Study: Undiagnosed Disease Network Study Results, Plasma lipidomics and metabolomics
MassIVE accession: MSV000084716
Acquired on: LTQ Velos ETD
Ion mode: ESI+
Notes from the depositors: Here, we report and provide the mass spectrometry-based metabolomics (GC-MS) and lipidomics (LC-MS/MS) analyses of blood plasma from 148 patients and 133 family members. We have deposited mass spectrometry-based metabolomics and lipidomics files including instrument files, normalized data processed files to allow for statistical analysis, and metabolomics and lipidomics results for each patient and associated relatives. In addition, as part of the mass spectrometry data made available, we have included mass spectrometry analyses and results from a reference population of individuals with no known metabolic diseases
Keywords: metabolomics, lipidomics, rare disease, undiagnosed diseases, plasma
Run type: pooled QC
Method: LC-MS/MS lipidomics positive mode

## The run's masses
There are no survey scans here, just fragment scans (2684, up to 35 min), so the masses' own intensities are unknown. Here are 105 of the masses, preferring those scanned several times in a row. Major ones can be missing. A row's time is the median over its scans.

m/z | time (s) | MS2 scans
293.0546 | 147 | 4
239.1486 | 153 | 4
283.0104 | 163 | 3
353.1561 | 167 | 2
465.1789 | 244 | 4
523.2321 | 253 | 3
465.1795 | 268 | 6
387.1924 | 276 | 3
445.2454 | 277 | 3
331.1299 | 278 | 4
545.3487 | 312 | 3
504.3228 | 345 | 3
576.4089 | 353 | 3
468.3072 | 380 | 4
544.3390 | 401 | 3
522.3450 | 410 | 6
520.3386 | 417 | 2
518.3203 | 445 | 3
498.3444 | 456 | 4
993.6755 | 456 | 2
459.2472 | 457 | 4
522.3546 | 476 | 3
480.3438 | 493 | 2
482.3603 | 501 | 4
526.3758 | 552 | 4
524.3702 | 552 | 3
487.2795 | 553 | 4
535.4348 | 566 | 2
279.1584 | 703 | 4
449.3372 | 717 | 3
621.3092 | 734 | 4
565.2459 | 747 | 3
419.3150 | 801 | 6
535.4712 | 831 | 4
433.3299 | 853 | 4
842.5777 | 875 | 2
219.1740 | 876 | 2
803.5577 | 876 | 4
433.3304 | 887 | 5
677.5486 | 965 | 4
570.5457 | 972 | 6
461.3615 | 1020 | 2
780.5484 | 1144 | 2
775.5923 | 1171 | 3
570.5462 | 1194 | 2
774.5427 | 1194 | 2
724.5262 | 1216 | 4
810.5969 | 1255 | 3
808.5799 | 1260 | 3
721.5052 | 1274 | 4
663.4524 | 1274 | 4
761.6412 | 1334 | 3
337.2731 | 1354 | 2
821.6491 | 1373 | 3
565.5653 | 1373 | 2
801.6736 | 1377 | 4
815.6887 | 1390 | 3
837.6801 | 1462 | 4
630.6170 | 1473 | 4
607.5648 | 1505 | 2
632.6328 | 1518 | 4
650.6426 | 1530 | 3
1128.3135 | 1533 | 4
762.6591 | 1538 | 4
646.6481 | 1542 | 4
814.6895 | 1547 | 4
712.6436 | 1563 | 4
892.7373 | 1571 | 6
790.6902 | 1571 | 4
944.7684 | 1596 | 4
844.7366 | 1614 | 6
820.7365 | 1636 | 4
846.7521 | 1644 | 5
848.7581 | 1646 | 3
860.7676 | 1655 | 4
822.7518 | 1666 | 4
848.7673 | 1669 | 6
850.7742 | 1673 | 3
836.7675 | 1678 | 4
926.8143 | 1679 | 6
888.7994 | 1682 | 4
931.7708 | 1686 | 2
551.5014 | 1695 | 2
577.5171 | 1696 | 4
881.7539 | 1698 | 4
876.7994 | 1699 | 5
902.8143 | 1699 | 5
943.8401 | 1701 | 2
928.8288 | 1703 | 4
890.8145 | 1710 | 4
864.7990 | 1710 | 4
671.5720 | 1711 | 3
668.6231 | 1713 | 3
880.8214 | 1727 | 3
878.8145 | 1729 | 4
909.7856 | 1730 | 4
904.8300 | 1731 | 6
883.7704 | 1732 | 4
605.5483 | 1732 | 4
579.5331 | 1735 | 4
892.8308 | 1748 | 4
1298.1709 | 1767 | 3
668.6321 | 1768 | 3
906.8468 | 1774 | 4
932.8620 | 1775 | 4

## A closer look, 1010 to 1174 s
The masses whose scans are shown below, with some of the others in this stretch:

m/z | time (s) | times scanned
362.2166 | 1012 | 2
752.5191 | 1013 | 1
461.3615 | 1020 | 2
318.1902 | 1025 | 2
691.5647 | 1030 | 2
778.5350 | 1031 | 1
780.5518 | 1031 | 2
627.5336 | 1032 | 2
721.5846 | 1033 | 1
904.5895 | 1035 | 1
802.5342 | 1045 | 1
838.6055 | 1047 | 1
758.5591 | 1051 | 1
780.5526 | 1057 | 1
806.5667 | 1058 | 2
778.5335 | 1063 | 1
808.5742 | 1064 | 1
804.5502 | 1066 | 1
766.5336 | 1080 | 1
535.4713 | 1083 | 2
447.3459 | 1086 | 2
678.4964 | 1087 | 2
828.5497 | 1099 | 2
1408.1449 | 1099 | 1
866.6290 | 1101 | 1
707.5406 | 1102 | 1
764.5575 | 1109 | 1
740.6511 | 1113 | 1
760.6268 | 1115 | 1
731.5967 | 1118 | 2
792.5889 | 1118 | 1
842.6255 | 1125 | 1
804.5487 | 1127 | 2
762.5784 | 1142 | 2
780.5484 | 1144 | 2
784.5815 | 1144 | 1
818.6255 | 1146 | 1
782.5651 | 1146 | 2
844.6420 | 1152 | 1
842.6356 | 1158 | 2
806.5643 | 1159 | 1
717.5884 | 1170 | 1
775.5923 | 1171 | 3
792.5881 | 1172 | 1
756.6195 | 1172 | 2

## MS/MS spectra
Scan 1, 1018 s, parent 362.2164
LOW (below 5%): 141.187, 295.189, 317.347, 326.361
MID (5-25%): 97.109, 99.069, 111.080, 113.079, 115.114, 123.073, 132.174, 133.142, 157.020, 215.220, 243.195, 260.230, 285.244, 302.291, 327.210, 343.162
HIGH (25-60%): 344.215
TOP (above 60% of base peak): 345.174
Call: Composition C17H32NO7+; not identified further. A better scan would help confirm this. Some main peaks are unassigned, so the spectrum may be mixed.

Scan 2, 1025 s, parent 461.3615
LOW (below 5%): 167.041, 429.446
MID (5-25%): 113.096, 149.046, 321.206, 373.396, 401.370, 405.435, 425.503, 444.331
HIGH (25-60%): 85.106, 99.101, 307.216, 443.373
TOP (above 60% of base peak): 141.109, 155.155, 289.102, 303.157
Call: Composition C29H49O4+; not identified further. A better scan would help confirm this. Some main peaks are unassigned, so the spectrum may be mixed.

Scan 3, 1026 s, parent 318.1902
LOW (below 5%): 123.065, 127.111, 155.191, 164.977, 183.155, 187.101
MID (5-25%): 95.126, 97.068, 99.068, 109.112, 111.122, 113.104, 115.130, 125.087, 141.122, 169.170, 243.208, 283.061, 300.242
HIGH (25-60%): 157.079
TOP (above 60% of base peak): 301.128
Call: Composition C15H28NO6+; not identified further. A better scan would help confirm this. Some main peaks are unassigned, so the spectrum may be mixed.

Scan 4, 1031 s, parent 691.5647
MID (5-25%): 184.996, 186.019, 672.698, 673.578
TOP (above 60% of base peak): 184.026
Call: Reads as inorganic or metal-containing ion. A better scan would help confirm this.

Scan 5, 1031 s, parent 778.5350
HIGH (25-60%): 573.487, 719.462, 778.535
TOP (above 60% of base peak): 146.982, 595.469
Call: Ion formula probably C42H78NNaO8P+. Class: Glycerophospholipids.
Peak assignments: m/z 778.535 C42H78NNaO8P+ (precursor); m/z 719.462 C39H69NaO8P+ (loss of C3H9N); m/z 146.982 C2H5NaO4P+

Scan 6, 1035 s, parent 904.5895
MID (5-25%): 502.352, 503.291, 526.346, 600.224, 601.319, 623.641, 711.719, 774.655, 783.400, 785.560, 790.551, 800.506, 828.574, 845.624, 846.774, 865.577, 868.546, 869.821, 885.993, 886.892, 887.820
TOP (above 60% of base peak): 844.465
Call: Ion formula probably C47H87NO13P+. Some main peaks are unassigned, so the spectrum may be mixed.

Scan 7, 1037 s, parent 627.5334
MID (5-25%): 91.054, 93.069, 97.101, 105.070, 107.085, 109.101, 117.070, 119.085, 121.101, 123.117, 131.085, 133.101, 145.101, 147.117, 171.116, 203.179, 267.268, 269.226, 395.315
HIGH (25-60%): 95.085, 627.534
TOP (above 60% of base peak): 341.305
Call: Ion formula probably C41H71O4+.
Peak assignments: m/z 627.534 C41H71O4+ (precursor); m/z 395.315 C24H43O4+; m/z 341.305 C21H41O3+; m/z 269.226 C20H29+; m/z 267.268 C18H35O+; m/z 203.179 C15H23+; m/z 171.116 C13H15+; m/z 147.117 C11H15+; m/z 145.101 C11H13+; m/z 133.101 C10H13+; m/z 131.085 C10H11+; m/z 123.117 C9H15+; m/z 121.101 C9H13+; m/z 119.085 C9H11+; m/z 117.070 C9H9+; m/z 109.101 C8H13+; m/z 107.085 C8H11+; m/z 105.070 C8H9+; m/z 97.101 C7H13+; m/z 95.085 C7H11+; m/z 93.069 C7H9+; m/z 91.054 C7H7+

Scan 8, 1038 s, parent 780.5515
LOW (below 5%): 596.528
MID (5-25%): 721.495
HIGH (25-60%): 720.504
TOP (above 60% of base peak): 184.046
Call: Ion formula probably C44H79NO8P+.

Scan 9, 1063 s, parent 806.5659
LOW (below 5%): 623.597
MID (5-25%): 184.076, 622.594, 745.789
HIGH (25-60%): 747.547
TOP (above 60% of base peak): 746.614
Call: Ion formula probably C46H81NO8P+. A better scan would help confirm this. Some main peaks are unassigned, so the spectrum may be mixed.

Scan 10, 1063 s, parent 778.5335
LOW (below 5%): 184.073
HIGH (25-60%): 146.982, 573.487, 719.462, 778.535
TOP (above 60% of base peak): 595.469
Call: Ion formula probably C42H78NNaO8P+.
Peak assignments: m/z 778.535 C42H78NNaO8P+ (precursor); m/z 719.462 C39H69NaO8P+ (loss of C3H9N); m/z 146.982 C2H5NaO4P+

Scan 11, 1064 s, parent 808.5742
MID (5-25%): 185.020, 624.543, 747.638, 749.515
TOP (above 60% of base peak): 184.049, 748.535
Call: Ion formula probably C46H81NO8P+. The selected precursor is its M+2 isotope peak.

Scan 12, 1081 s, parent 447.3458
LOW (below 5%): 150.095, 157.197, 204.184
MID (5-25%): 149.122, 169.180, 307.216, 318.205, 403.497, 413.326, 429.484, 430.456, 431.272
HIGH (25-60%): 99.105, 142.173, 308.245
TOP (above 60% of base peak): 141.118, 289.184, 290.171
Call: Ion formula probably C28H47O4+. Some main peaks are unassigned, so the spectrum may be mixed.

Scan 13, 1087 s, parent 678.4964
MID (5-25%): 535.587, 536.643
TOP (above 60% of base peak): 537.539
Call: Reads as inorganic or metal-containing ion. A better scan would help confirm this.

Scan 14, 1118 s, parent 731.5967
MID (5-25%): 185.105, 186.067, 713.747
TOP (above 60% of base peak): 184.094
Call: Ion formula probably C41H82N2O6P+. The selected precursor is its M+2 isotope peak.

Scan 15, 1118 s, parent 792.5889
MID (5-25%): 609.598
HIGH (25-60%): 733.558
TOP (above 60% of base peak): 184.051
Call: Ion formula probably C46H83NO7P+. Class: Glycerophospholipids.
Peak assignments: m/z 609.598 C43H77O+

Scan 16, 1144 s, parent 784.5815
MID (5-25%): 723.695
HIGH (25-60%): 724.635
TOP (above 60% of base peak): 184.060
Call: Tentatively the lipid PC 36:3 (C44H82NO8P, [M+H]+). This ion alone may not settle the call.
Peak assignments: m/z 184.060 C8H10NO4+

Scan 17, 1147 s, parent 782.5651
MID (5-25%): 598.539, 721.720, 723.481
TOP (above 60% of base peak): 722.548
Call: Tentatively the lipid PC O-34:2;O (C42H82NO8P, [M+Na]+).
Peak assignments: m/z 598.539 C36H72NO5+

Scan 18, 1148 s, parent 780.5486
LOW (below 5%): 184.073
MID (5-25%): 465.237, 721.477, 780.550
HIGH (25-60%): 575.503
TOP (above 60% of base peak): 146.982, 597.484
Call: Likely formula C42H80NO8P ([M+Na]+, ion C42H80NNaO8P+).
Peak assignments: m/z 780.550 C42H80NNaO8P+ (precursor); m/z 721.477 C39H71NaO8P+ (loss of C3H9N); m/z 465.237 C23H39NaO6P+; m/z 146.982 C2H5NaO4P+

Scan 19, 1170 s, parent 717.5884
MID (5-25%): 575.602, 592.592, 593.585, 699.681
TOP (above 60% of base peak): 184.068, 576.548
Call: Likely formula C40H81N2O6P ([M+H]+, ion C40H82N2O6P+).
Peak assignments: m/z 593.585 C39H77O3+; m/z 576.548 C34H75NO3P+

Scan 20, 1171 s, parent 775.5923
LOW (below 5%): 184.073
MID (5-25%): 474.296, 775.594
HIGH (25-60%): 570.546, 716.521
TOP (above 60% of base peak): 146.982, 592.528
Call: Ion formula probably C42H84N2O8P+. A better scan would help confirm this.
Peak assignments: m/z 775.594 C42H84N2O8P+ (precursor); m/z 716.521 C39H75NO8P+ (loss of C3H9N); m/z 592.528 C37H70NO4+; m/z 570.546 C35H72NO4+; m/z 474.296 C24H45NO6P+; m/z 184.073 C5H15NO4P+

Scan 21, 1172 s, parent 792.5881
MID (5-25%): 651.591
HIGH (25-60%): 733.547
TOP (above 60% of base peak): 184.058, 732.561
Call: Ion formula probably C46H83NO7P+.

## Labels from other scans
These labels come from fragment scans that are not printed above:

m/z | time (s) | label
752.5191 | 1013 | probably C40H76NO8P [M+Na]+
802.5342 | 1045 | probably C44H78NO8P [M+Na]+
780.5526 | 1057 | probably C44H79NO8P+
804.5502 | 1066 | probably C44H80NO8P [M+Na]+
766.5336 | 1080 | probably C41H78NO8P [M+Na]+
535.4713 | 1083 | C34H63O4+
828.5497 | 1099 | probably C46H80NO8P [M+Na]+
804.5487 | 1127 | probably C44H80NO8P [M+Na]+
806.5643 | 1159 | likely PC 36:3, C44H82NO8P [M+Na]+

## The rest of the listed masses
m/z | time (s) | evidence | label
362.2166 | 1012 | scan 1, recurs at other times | probably C17H32NO7+ (the spectrum may be mixed) (perhaps background, or a peak's tail)
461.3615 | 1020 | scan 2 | probably C29H49O4+ (the spectrum may be mixed)
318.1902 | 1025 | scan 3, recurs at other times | probably C15H28NO6+ (the spectrum may be mixed) (perhaps background, or a peak's tail)
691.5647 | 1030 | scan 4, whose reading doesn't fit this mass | unknown
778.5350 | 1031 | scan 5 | tentatively C42H78NNaO8P+
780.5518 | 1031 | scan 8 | tentatively C44H79NO8P+
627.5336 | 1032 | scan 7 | tentatively C41H71O4+
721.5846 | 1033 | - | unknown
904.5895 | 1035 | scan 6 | tentatively C47H87NO13P+ (the spectrum may be mixed)
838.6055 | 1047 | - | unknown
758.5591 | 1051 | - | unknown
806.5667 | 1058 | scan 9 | tentatively C46H81NO8P+ (the spectrum may be mixed)
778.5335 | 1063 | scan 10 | tentatively C42H78NNaO8P+
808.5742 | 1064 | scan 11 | perhaps an isotope peak of C46H81NO8P+
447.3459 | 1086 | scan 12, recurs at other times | tentatively C28H47O4+ (the spectrum may be mixed) (perhaps background, or a peak's tail)
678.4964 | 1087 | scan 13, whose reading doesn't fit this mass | unknown
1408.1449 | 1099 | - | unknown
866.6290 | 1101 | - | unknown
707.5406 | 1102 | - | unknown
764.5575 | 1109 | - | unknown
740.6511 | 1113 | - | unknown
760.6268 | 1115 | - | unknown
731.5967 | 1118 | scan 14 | perhaps an isotope peak of C41H82N2O6P+
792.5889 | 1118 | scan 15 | tentatively C46H83NO7P+
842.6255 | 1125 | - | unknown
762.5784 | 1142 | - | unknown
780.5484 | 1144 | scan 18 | probably C42H80NO8P [M+Na]+
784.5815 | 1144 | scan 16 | tentatively PC 36:3, C44H82NO8P [M+H]+
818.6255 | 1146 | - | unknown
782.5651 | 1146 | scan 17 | tentatively PC O-34:2;O, C42H82NO8P [M+Na]+
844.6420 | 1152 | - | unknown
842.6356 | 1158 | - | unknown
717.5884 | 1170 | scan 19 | probably C40H81N2O6P [M+H]+
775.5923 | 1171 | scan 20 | tentatively C42H84N2O8P+
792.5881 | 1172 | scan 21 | tentatively C46H83NO7P+
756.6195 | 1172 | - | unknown